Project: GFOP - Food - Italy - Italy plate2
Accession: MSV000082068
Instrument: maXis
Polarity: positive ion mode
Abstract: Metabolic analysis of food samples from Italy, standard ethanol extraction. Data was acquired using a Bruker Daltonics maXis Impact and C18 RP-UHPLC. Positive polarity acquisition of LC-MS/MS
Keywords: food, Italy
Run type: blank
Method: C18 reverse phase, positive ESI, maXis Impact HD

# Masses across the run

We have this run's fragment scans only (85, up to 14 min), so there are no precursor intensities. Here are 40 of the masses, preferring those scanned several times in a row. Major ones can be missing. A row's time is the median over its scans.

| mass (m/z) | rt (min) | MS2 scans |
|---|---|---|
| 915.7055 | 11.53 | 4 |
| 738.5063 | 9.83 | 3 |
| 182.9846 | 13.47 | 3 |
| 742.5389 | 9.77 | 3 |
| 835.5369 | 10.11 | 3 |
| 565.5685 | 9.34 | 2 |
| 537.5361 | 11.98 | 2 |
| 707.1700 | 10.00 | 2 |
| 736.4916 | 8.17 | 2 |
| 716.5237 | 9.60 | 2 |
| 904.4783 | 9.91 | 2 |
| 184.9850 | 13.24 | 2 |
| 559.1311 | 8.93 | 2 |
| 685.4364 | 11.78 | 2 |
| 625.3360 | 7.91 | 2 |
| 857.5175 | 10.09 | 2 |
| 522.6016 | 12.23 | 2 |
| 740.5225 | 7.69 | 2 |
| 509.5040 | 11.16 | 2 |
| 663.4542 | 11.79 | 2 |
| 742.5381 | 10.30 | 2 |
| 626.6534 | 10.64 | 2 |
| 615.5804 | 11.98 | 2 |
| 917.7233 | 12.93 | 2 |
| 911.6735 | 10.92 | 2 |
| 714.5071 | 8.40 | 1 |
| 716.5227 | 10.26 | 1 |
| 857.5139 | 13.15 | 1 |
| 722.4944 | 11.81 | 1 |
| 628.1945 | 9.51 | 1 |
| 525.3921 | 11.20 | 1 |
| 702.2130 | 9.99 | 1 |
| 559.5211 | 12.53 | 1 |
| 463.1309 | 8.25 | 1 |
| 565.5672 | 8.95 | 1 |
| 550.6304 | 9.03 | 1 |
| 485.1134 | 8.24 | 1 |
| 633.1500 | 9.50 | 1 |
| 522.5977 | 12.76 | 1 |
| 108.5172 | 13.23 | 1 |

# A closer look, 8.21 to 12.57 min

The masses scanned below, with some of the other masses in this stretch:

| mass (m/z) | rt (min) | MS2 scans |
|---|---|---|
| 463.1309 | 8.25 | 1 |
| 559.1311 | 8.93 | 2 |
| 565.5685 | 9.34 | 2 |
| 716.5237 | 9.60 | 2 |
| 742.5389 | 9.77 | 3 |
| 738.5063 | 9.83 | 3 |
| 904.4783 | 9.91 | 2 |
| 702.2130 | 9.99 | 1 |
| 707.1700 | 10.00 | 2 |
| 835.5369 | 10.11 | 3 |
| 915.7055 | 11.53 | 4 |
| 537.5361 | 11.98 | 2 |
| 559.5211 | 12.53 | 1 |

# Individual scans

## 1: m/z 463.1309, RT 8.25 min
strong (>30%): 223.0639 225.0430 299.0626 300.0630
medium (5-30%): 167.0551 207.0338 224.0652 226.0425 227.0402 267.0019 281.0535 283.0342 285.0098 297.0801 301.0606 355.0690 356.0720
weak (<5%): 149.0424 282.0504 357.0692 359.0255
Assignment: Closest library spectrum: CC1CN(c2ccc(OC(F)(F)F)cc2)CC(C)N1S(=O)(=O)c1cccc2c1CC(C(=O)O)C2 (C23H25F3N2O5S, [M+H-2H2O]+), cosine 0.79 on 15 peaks; too weak to name it.

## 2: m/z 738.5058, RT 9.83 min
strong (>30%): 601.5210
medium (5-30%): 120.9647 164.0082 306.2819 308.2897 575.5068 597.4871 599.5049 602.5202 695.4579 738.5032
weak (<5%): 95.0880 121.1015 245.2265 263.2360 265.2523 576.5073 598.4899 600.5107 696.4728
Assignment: Ion C39H74NNaO8P+, likely [M+Na]+ of C39H74NO8P; structure open.
Peaks:
  164.0082: C2H8NNaO4P+
  575.5068: C37H67O4+
  695.4579: C37H69NaO8P+ (C2H5N lost)
  738.5032: C39H74NNaO8P+ precursor

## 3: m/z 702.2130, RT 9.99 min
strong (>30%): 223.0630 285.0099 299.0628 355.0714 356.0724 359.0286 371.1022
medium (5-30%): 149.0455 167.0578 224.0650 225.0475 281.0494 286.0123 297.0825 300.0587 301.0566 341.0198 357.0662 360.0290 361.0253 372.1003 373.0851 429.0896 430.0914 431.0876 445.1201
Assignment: Reads as siloxane background ion.

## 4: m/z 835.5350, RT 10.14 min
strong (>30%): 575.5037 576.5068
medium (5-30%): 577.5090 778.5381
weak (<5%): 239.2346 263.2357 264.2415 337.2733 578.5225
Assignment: Tentatively the lipid PI 34:2 (C43H79O13P, [M+H]+).
Peaks:
  575.5037: C37H67O4+

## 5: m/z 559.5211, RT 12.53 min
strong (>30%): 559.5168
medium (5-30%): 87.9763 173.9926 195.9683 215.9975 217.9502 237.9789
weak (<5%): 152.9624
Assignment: Tentative composition C34H68N2NaO2+. Another ion of the same compound would help confirm this.

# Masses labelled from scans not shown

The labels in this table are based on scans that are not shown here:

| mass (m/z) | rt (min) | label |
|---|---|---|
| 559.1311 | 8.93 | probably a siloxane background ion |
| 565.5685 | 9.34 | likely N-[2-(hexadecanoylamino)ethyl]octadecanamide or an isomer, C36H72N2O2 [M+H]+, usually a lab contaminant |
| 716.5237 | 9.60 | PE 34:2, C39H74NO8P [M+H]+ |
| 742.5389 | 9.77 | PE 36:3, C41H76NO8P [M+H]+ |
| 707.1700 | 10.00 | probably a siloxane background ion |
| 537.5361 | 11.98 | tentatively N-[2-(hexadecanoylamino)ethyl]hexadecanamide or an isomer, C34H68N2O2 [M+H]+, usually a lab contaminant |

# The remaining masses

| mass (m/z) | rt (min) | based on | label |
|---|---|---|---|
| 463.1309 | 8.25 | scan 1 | unknown |
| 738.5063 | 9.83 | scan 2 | probably C39H74NO8P [M+Na]+ |
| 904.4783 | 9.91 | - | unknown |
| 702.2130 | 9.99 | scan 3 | probably a siloxane background ion |
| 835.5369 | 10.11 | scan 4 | tentatively PI 34:2, C43H79O13P [M+H]+ |
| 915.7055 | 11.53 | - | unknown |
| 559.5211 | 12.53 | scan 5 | tentatively C34H68N2NaO2+ |